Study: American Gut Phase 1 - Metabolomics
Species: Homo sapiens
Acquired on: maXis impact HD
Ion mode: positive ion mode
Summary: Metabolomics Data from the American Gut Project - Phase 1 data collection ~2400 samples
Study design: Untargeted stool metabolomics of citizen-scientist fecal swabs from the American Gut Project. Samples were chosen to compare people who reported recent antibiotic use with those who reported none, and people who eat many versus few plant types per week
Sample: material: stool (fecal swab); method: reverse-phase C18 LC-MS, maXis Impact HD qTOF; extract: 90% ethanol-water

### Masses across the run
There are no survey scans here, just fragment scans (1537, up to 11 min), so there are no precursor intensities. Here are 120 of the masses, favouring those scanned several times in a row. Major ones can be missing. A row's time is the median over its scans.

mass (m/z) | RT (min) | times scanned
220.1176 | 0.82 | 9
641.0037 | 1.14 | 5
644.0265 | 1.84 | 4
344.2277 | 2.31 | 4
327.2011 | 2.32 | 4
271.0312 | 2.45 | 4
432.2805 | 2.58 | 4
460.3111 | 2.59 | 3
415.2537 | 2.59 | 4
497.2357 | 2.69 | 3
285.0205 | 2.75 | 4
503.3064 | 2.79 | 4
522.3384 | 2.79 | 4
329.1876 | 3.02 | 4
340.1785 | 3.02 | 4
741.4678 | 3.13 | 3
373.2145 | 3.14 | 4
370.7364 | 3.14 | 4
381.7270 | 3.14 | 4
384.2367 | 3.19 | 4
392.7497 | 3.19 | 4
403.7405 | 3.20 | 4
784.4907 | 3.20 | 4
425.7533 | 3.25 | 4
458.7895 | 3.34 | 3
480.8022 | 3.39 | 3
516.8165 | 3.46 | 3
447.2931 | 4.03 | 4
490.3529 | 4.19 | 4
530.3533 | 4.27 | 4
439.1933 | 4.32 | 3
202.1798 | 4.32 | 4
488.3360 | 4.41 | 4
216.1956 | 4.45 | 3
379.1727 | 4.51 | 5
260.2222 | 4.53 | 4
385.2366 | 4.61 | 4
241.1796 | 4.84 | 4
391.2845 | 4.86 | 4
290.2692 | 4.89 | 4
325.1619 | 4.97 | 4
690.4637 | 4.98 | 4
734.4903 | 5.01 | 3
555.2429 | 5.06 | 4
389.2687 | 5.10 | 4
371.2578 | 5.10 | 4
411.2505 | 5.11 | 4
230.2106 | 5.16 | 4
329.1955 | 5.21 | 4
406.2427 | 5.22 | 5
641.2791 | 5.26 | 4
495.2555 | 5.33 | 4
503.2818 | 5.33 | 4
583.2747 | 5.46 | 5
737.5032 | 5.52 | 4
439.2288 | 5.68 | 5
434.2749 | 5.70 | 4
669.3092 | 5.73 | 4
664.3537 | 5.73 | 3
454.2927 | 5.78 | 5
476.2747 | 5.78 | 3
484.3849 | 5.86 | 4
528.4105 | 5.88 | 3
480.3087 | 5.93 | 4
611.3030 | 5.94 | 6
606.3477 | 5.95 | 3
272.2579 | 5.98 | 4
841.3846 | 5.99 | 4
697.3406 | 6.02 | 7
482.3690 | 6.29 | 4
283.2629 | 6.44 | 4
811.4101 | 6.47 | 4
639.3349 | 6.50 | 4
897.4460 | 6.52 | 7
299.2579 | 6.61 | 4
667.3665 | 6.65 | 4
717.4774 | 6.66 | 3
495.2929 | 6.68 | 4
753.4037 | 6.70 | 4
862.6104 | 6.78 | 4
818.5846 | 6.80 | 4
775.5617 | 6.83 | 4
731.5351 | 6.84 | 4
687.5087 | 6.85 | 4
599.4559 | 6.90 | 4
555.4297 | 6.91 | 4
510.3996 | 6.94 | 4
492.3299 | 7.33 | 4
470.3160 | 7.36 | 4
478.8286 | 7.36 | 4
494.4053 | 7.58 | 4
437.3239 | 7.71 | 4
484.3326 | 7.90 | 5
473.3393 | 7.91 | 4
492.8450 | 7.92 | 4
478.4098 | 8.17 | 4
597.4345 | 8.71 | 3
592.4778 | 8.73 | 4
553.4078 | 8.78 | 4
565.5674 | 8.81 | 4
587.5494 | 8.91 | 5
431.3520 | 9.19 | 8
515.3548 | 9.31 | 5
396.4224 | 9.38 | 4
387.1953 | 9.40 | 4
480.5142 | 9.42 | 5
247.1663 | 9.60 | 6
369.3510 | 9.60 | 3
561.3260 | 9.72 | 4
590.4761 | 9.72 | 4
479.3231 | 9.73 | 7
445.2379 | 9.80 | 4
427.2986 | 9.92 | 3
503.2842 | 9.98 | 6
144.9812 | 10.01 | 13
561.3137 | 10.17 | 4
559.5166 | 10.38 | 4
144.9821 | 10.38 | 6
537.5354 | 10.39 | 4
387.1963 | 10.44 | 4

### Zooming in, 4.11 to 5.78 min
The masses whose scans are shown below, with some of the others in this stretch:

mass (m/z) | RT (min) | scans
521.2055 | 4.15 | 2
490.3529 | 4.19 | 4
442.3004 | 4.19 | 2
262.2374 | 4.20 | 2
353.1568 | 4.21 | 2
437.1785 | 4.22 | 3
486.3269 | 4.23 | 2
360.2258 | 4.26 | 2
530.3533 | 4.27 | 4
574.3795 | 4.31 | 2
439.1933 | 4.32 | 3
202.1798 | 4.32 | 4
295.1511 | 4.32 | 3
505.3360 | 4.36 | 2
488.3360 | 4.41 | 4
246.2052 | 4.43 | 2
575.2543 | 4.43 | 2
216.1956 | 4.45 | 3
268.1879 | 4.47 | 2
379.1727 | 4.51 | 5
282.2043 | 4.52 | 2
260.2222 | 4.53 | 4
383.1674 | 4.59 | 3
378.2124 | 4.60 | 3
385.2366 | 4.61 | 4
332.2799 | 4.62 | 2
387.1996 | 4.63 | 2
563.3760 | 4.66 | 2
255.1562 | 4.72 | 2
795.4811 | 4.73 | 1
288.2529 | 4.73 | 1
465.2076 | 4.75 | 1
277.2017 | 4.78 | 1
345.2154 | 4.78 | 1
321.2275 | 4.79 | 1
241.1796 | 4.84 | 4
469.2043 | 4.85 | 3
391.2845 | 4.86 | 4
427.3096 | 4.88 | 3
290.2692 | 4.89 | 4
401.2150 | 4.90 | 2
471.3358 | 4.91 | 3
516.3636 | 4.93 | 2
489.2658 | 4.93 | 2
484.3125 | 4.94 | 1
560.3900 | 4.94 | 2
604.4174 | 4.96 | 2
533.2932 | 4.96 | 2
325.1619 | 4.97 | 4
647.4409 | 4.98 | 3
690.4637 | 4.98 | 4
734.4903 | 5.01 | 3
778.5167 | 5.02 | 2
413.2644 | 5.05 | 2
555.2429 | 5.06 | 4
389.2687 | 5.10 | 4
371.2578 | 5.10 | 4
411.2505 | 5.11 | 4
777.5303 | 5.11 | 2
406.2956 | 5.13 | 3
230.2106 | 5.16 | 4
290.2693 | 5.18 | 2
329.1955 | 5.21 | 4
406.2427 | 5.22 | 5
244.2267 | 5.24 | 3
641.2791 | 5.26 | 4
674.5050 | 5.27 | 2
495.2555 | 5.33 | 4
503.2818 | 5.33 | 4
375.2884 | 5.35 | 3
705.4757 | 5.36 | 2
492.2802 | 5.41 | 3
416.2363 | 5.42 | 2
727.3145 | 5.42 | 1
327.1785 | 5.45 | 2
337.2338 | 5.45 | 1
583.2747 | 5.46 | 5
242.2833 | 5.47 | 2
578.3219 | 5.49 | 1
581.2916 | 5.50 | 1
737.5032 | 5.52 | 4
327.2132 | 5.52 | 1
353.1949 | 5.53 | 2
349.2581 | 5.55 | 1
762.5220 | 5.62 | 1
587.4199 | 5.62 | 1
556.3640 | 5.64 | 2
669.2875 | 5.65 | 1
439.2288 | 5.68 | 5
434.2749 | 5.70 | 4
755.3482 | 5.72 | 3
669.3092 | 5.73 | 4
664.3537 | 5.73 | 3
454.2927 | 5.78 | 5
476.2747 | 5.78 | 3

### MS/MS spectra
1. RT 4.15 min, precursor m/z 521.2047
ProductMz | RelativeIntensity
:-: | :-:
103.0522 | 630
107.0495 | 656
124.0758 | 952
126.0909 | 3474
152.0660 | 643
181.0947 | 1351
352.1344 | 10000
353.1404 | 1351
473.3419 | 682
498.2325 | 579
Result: Likely formula C24H32N4O7S ([M+H]+, ion C24H33N4O7S+). A better scan would help confirm this.
Ranked candidates for C24H32N4O7S [M+H]+: CCC1=C(C)CN(C(=O)NCCc2ccc(S(=O)(=O)NC(=O)NC3CCC(C(=O)O)CC3)cc2)C1=O: 0.23 | CCC1=C(C)CN(C(=O)NCCc2cccc(S(=O)(=O)NC(=O)NC3CCC(C(=O)O)CC3)c2)C1=O (in silico): 0.03 | none of these: 0.74
Fragment ions: 107.0495 = C7H7O+ | 124.0758 = C7H10NO+ | 126.0909 = C7H12NO+ | 152.0660 = C3H10N3O4+

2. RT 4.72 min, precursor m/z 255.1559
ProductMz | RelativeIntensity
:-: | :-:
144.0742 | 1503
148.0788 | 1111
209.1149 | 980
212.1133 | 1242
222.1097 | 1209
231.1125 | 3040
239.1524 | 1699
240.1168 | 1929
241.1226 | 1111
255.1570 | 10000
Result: Best ion formula, uncertain: C12H24NaO4+. A better scan would help confirm this. Much of the strong signal is not assigned to this ion.

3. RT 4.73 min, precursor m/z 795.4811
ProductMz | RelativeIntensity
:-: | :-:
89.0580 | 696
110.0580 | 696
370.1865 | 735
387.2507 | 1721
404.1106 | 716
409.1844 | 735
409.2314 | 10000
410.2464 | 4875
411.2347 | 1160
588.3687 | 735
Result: Ion formula C48H68NaO8+; adduct and structure open. This ion alone may not settle the call.

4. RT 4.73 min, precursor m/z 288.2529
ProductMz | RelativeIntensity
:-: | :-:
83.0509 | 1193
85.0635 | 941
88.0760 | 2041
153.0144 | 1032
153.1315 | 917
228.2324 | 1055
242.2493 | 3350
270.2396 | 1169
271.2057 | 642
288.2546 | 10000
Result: Likely formula C16H33NO3 ([M+H]+, ion C16H34NO3+).

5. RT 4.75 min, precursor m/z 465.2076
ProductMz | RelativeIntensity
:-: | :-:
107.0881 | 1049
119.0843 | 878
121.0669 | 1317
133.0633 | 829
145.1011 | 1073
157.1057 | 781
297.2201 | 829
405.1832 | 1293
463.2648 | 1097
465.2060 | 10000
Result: Best ion formula, uncertain: C22H34NaO9+. A better scan would help confirm this.

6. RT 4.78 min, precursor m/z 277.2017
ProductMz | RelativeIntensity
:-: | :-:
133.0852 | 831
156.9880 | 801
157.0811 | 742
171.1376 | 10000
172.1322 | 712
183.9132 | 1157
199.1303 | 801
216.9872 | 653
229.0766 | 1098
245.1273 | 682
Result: Best ion formula, uncertain: C14H29O5+. A better scan would help confirm this.
Fragment ions: 133.0852 = C6H13O3+ | 171.1376 = C10H19O2+

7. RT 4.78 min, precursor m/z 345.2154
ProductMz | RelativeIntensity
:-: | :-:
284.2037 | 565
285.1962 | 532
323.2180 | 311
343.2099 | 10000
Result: Best ion formula, uncertain: C20H29N2O3+. A better scan would help confirm this. Much of the strong signal is not assigned to this ion.

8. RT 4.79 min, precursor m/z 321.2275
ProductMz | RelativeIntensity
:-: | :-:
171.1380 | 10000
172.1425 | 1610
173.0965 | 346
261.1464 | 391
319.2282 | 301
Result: Likely 2-[2-[2-(2-hydroxyethoxy)ethoxy]ethoxy]ethyl octanoate, CCCCCCCC(=O)OCCOCCOCCOCCO (C16H32O6, [M+H]+). Class: Fatty Acyls. A better scan would help confirm this.
Ranked candidates for C16H32O6 [M+H]+: 2-[2-[2-(2-hydroxyethoxy)ethoxy]ethoxy]ethyl octanoate, CCCCCCCC(=O)OCCOCCOCCOCCO: 0.74 | none of these: 0.26
Fragment ions: 171.1380 = C10H19O2+ from *CCOC(=O)CCCCCCC

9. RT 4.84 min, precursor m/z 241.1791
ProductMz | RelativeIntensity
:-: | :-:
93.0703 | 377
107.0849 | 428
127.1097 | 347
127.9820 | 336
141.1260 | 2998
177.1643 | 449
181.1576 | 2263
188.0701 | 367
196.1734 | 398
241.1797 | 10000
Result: Best ion formula, uncertain: C14H25O3+.

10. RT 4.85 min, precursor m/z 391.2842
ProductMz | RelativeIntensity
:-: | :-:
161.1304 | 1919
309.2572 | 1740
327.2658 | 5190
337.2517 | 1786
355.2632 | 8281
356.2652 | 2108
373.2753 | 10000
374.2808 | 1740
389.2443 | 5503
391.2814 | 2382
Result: Tentatively 12-Ketolithocholic acid, CC(CCC(=O)O)C1CCC2C3CCC4CC(O)CCC4(C)C3CC(=O)C12C (C24H38O4, [M+H]+). Class: Steroids and steroid derivatives.
Ranked candidates for C24H38O4 [M+H]+: 12-Ketolithocholic acid, CC(CCC(=O)O)C1CCC2C3CCC4CC(O)CCC4(C)C3CC(=O)C12C: 0.56 | CC(CCC(=O)O)C1CCC2C3CCC4CCCCC4(C)C3C(=O)C(O)C12C: 0.07 | 3beta-Hydroxy-11-oxo-5beta-cholan-24-oic Acid, CC(CCC(=O)O)C1CCC2C3CCC4CC(O)CCC4(C)C3C(=O)CC12C: 0.04 | 3a,7k-chenodeoxy-cholic-acid, CC(CCC(=O)O)C1CCC2C3C(=O)CC4CC(O)CCC4(C)C3CCC12C: 0.04 | 7beta-Hydroxy-12-oxo-5beta-cholan-24-oic Acid, CC(CCC(=O)O)C1CCC2C3C(O)CC4CCCCC4(C)C3CC(=O)C12C: 0.04 | none of these: 0.25
Fragment ions: 309.2572 = C23H33+ | 327.2658 = C23H35O+ loss of CH2O2 + H2O | 337.2517 = C24H33O+ loss of 3 H2O | 355.2632 = C24H35O2+ loss of 2 H2O | 373.2753 = C24H37O3+ loss of H2O | 391.2814 = precursor

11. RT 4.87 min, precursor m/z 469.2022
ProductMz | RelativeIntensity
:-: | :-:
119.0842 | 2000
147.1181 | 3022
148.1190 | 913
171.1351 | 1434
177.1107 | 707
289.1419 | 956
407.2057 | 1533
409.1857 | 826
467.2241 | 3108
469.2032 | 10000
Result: Best ion formula, uncertain: C21H34NaO10+. A better scan would help confirm this.

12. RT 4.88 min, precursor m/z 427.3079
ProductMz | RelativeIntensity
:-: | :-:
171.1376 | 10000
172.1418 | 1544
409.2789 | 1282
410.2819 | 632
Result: Tentative formulas, best first: C25H39N4O2+ 0.37.

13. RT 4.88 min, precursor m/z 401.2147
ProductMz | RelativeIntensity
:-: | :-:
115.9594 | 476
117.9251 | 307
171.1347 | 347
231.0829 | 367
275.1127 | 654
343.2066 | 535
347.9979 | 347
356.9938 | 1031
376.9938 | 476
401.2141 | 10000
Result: Ion formula C18H34NaO8+; adduct and structure open. A better scan would help confirm this.

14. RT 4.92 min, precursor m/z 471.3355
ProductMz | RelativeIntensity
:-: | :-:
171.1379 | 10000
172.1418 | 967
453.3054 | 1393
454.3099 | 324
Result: Tentative formulas, best first: C24H47N4O3S+ 0.10.

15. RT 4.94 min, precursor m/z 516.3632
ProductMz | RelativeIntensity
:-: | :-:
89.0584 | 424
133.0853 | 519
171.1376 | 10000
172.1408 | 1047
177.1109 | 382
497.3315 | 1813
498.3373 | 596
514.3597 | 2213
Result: Tentative formulas, best first: C26H50N3O7+ 0.09.

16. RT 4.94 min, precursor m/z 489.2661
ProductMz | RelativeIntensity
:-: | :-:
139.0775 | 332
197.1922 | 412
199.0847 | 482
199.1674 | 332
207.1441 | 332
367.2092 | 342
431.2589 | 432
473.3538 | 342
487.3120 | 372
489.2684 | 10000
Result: Best ion formula, uncertain: C22H42NaO10+. A better scan would help confirm this.

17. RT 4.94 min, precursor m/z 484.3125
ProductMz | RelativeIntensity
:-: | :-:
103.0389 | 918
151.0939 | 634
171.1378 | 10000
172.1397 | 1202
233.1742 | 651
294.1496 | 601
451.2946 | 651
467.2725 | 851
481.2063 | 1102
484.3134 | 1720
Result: Tentatively CCCCCCCC(=O)OCCOCCOCCOCCOCCOCCOCC(=O)O (C22H42O10, [M+NH4]+). Class: Carboxylic acids and derivatives. A better scan would help confirm this.
Ranked candidates for C22H42O10 [M+NH4]+: CCCCCCCC(=O)OCCOCCOCCOCCOCCOCCOCC(=O)O: 0.68 | none of these: 0.32
Fragment ions: 103.0389 = C4H7O3+ | 171.1378 = C10H19O2+ | 233.1742 = C12H25O4+ | 484.3134 = precursor

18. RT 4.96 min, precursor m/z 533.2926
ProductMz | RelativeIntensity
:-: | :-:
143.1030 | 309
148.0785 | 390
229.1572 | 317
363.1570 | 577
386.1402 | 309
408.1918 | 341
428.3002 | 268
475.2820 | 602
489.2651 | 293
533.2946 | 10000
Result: Best ion formula, uncertain: C24H46NaO11+. A better scan would help confirm this.

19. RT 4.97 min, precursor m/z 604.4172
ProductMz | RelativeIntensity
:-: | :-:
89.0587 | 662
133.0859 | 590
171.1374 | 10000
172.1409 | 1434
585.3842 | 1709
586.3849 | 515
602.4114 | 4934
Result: By mass alone: 133.0859 C6H13O3+, 89.0587 C4H9O2+.

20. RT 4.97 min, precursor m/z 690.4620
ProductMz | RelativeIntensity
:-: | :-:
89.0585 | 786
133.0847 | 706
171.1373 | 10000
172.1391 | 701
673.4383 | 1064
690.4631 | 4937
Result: Likely CCCCCCCC(=O)OCCOCCOCCOCCOCCOCCOCCOCCOCCOCCOCCOCCO (C32H64O14, [M+NH4]+). Class: Fatty Acyls.
Ranked candidates for C32H64O14 [M+NH4]+: CCCCCCCC(=O)OCCOCCOCCOCCOCCOCCOCCOCCOCCOCCOCCOCCO: 0.76 | none of these: 0.24
Fragment ions: 89.0585 = C4H9O2+ from *CCOCCO | 133.0847 = C6H13O3+ from *CCOCCOCCO | 171.1373 = C10H19O2+ from *CCOC(=O)CCCCCCC | 673.4383 = C32H65O14+ loss of NH3 | 690.4631 = precursor

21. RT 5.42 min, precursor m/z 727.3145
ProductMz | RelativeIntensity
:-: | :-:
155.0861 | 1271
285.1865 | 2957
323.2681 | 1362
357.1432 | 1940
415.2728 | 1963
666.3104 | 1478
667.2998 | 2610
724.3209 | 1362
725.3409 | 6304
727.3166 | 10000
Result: Best ion formula, uncertain: C33H52NaO16+. A better scan would help confirm this.

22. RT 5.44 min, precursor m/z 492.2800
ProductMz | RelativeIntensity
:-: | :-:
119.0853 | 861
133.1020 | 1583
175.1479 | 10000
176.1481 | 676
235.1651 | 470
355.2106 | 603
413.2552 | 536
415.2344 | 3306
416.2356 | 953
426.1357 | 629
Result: Likely formula C23H38O10 ([M+NH4]+, ion C23H42NO10+). A better scan would help confirm this.
Fragment ions: 119.0853 = C9H11+ | 175.1479 = C13H19+ | 355.2106 = C19H31O6+ | 415.2344 = C21H35O8+ loss of C2H7NO2

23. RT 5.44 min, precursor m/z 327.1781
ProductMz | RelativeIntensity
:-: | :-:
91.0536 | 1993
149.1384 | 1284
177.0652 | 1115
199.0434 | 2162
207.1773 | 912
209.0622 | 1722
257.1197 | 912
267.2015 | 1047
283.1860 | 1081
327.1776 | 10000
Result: By mass alone: 91.0536 C7H7+.

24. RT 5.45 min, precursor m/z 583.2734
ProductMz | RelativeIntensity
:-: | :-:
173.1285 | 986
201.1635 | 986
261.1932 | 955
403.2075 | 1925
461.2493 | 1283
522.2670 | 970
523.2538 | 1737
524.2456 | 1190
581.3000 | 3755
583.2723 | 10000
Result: Best ion formula, uncertain: C27H44NaO12+. A better scan would help confirm this.

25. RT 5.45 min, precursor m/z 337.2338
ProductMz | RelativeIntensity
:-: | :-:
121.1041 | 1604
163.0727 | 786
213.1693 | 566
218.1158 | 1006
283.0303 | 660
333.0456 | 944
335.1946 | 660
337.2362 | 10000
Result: Ion formula C18H34NaO4+; adduct and structure open. This ion alone may not settle the call.

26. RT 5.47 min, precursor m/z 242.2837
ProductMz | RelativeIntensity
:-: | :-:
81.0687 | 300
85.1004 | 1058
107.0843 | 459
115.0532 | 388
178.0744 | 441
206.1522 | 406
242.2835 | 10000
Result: Ion formula C16H36N+; adduct and structure open.

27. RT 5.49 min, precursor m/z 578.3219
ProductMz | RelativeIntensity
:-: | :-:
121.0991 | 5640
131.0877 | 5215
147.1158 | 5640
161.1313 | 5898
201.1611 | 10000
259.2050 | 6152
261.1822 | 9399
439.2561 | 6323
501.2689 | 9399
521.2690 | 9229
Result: By mass alone: 161.1313 C12H17+, 147.1158 C11H15+.

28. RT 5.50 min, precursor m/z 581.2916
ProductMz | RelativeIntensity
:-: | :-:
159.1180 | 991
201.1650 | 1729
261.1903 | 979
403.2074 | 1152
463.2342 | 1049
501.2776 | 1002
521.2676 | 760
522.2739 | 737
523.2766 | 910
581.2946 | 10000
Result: Best ion formula, uncertain: C28H46NaO11+. A better scan would help confirm this.

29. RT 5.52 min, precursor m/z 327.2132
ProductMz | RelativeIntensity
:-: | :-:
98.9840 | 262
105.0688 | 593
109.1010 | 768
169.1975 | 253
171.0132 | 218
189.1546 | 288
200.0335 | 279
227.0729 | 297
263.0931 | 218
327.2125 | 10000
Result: Ion formula C16H32NaO5+; adduct and structure open. This ion alone may not settle the call.

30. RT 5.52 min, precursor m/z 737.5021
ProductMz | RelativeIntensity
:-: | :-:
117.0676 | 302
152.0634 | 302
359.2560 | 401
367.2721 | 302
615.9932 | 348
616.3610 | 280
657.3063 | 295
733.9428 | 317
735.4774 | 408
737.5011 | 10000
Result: Ion formula C36H74NaO13+; adduct and structure open. This ion alone may not settle the call.

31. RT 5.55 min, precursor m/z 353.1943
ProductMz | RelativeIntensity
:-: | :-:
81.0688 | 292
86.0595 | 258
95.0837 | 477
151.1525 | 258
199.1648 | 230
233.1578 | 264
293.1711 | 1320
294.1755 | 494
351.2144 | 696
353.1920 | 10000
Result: Best ion formula, uncertain: C17H30NaO6+. A better scan would help confirm this.

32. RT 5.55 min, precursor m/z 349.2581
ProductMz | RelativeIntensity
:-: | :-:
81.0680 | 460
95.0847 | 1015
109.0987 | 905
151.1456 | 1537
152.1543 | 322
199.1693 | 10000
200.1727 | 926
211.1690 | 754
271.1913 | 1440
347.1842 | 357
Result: By mass alone: 95.0847 C7H11+. Tentative formulas, best first: C18H37O6+ 0.28.

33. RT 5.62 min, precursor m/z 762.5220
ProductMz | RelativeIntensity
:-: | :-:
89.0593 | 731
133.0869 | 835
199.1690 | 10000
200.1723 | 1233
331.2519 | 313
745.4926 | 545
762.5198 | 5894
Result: Likely CCCCCCCCCC(=O)OCCOCCOCCOCCOCCOCCOCCOCCOCCOCCOCCOCCOCCO (C36H72O15, [M+NH4]+). Class: Fatty Acyls.
Ranked candidates for C36H72O15 [M+NH4]+: CCCCCCCCCC(=O)OCCOCCOCCOCCOCCOCCOCCOCCOCCOCCOCCOCCOCCO: 0.72 | none of these: 0.28
Fragment ions: 89.0593 = C4H9O2+ from *CCOCCO | 199.1690 = C12H23O2+ from *CCOC(=O)CCCCCCCCC | 745.4926 = C36H73O15+ loss of NH3 | 762.5198 = precursor

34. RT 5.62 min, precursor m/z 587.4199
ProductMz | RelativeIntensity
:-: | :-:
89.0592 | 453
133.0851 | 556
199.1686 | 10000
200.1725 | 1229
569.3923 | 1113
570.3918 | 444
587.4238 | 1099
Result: Tentative formulas, best first: C33H55N4O5+ 0.10.

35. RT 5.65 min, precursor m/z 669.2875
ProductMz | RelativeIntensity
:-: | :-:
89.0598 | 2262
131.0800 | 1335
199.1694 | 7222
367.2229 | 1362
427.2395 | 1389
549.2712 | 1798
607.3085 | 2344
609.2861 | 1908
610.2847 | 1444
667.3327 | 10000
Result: Best ion formula, uncertain: C34H46NaO12+.

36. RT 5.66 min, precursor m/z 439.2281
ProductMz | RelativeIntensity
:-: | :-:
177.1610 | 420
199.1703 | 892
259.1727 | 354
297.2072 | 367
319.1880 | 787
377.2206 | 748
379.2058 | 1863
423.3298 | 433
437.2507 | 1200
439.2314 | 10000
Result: Best ion formula, uncertain: C21H36NaO8+. A better scan would help confirm this.

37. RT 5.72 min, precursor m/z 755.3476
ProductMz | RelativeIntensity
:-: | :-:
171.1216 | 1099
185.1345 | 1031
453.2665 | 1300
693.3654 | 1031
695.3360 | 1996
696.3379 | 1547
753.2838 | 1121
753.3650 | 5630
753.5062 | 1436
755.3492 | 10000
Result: Best ion formula, uncertain: C35H56NaO16+. This ion alone may not settle the call.

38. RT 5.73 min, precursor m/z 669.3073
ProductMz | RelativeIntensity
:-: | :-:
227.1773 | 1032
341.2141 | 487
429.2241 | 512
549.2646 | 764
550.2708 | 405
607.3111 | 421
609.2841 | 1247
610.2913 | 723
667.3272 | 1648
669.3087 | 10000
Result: Best ion formula, uncertain: C31H50NaO14+.
Fragment ions: 429.2241 = C23H34NaO6+ | 549.2646 = C27H42NaO10+ | 550.2708 = C27H43NaO10+• | 607.3111 = C30H48NaO11+ loss of CH2O3 | 609.2841 = C29H46NaO12+ loss of C2H4O2 | 610.2913 = C29H47NaO12+• | 669.3087 = precursor

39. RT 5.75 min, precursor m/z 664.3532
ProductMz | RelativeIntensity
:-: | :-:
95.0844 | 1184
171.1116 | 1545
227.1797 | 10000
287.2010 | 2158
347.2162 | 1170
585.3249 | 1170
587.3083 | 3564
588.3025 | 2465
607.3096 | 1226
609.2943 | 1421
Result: Best ion formula, uncertain: C31H54NO14+. This ion alone may not settle the call.
Fragment ions: 95.0844 = C7H11+ | 227.1797 = C17H23+ | 287.2010 = C19H27O2+ | 585.3249 = C30H49O11+ loss of CH5NO3 | 587.3083 = C29H47O12+ loss of C2H7NO2 | 588.3025 = C28H46NO12+ loss of C3H8O2 | 609.2943 = C27H47NO14+•

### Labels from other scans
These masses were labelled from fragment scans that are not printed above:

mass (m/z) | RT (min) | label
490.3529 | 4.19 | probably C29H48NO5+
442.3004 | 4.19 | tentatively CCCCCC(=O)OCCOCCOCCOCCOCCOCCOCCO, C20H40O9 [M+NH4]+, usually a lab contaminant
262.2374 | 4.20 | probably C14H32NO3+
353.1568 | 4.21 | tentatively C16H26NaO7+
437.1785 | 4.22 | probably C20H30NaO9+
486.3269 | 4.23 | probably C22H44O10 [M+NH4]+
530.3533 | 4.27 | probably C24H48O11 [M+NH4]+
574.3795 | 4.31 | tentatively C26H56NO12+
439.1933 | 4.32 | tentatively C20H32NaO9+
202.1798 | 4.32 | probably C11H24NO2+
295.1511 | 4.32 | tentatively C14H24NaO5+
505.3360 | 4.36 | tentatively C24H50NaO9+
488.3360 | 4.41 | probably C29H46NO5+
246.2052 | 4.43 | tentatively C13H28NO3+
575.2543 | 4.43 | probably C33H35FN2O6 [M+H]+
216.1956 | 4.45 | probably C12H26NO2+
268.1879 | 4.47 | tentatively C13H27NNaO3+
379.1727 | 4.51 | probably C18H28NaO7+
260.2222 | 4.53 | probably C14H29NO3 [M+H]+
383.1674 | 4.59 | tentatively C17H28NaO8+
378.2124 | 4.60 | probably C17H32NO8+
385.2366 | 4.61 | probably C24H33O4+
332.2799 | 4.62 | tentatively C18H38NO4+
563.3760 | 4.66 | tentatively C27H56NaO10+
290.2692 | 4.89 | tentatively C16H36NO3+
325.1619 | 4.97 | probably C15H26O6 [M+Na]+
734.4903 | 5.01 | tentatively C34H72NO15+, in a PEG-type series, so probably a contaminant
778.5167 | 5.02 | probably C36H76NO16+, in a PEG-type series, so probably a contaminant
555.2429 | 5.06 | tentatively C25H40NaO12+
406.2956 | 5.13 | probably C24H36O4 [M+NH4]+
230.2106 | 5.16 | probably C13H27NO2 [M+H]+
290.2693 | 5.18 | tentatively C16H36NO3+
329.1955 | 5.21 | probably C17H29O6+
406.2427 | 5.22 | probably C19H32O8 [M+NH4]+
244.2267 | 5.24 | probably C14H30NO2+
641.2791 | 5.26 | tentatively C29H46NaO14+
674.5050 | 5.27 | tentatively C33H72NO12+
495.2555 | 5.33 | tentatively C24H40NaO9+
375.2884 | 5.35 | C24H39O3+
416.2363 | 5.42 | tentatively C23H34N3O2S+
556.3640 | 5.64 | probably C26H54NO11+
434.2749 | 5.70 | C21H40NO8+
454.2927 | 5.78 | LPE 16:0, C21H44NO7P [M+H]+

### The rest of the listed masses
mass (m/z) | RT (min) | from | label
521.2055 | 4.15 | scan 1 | probably C24H32N4O7S [M+H]+
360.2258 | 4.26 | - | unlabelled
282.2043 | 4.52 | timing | probably [M+Na]+ of the molecule that gives 260.2222 (C14H29NO3)
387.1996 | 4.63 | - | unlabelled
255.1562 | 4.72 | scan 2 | tentatively C12H24NaO4+ (the spectrum may be mixed)
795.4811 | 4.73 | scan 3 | probably C48H68NaO8+
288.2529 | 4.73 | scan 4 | probably C16H33NO3 [M+H]+
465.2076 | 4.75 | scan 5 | tentatively C22H34NaO9+
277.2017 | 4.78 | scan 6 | tentatively C14H29O5+
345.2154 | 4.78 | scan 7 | tentatively C20H29N2O3+ (the spectrum may be mixed)
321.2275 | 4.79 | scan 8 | likely 2-[2-[2-(2-hydroxyethoxy)ethoxy]ethoxy]ethyl octanoate, C16H32O6 [M+H]+, usually a lab contaminant
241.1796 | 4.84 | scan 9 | tentatively C14H25O3+
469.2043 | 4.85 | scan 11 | tentatively C21H34NaO10+
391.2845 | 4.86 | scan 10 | tentatively 12-Ketolithocholic acid, C24H38O4 [M+H]+
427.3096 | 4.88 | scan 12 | unlabelled
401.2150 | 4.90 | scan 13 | probably C18H34NaO8+
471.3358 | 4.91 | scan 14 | unlabelled
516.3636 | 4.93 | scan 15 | unlabelled
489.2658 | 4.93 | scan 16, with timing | probably [M+Na]+ of the molecule that gives 484.3125 (tentatively CCCCCCCC(=O)OCCOCCOCCOCCOCCOCCOCC(=O)O), usually a lab contaminant
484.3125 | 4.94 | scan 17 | tentatively CCCCCCCC(=O)OCCOCCOCCOCCOCCOCCOCC(=O)O, C22H42O10 [M+NH4]+, usually a lab contaminant
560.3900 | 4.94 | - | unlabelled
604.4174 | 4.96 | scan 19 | unlabelled
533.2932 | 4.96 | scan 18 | tentatively C24H46NaO11+
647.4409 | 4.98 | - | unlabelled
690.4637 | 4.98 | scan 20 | likely CCCCCCCC(=O)OCCOCCOCCOCCOCCOCCOCCOCCOCCOCCOCCOCCO, C32H64O14 [M+NH4]+, usually a lab contaminant
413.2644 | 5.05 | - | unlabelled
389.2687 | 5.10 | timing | probably [M+H]+ of the molecule that gives 406.2956 (C24H36O4)
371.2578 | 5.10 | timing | probably [M+H-H2O]+ of the molecule that gives 406.2956 (C24H36O4)
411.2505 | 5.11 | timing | probably [M+Na]+ of the molecule that gives 406.2956 (C24H36O4)
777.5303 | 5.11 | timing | probably [2M+H]+ of the molecule that gives 406.2956 (C24H36O4)
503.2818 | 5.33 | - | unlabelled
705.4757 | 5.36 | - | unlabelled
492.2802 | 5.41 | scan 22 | probably C23H38O10 [M+NH4]+
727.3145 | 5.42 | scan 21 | tentatively C33H52NaO16+
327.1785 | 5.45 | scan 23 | unlabelled
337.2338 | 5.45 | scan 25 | probably C18H34NaO4+
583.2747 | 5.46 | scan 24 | tentatively C27H44NaO12+
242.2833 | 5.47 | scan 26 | probably C16H36N+
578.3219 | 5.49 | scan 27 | unlabelled
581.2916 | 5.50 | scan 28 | tentatively C28H46NaO11+
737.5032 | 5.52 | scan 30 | probably C36H74NaO13+
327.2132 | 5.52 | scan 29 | probably C16H32NaO5+
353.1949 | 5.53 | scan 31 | tentatively C17H30NaO6+
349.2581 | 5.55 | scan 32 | unlabelled
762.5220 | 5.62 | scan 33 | likely CCCCCCCCCC(=O)OCCOCCOCCOCCOCCOCCOCCOCCOCCOCCOCCOCCOCCO, C36H72O15 [M+NH4]+, usually a lab contaminant
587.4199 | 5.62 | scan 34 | unlabelled
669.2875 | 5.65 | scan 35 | tentatively C34H46NaO12+
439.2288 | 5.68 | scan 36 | tentatively C21H36NaO8+
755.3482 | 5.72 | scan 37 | tentatively C35H56NaO16+
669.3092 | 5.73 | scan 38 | tentatively C31H50NaO14+
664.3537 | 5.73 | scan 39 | tentatively C31H54NO14+
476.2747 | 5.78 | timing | probably [M+Na]+ of the molecule that gives 454.2927 (LPE 16:0)

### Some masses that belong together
- At 4.53 min, 2 masses probably come from one molecule, C14H29NO3: 260.2222 [M+H]+ and 282.2043 [M+Na]+.
- At 4.94 min, 2 masses probably come from one molecule, tentatively CCCCCCCC(=O)OCCOCCOCCOCCOCCOCCOCC(=O)O (C22H42O10), usually a lab contaminant: 484.3125 [M+NH4]+ and 489.2658 [M+Na]+.
- At 5.13 min, 5 masses probably come from one molecule, C24H36O4: 406.2956 [M+NH4]+, 389.2687 [M+H]+, 411.2505 [M+Na]+, 371.2578 [M+H-H2O]+ and 777.5303 [2M+H]+.
- At 5.78 min, 2 masses probably come from one molecule, LPE 16:0 (C21H44NO7P): 454.2927 [M+H]+ and 476.2747 [M+Na]+.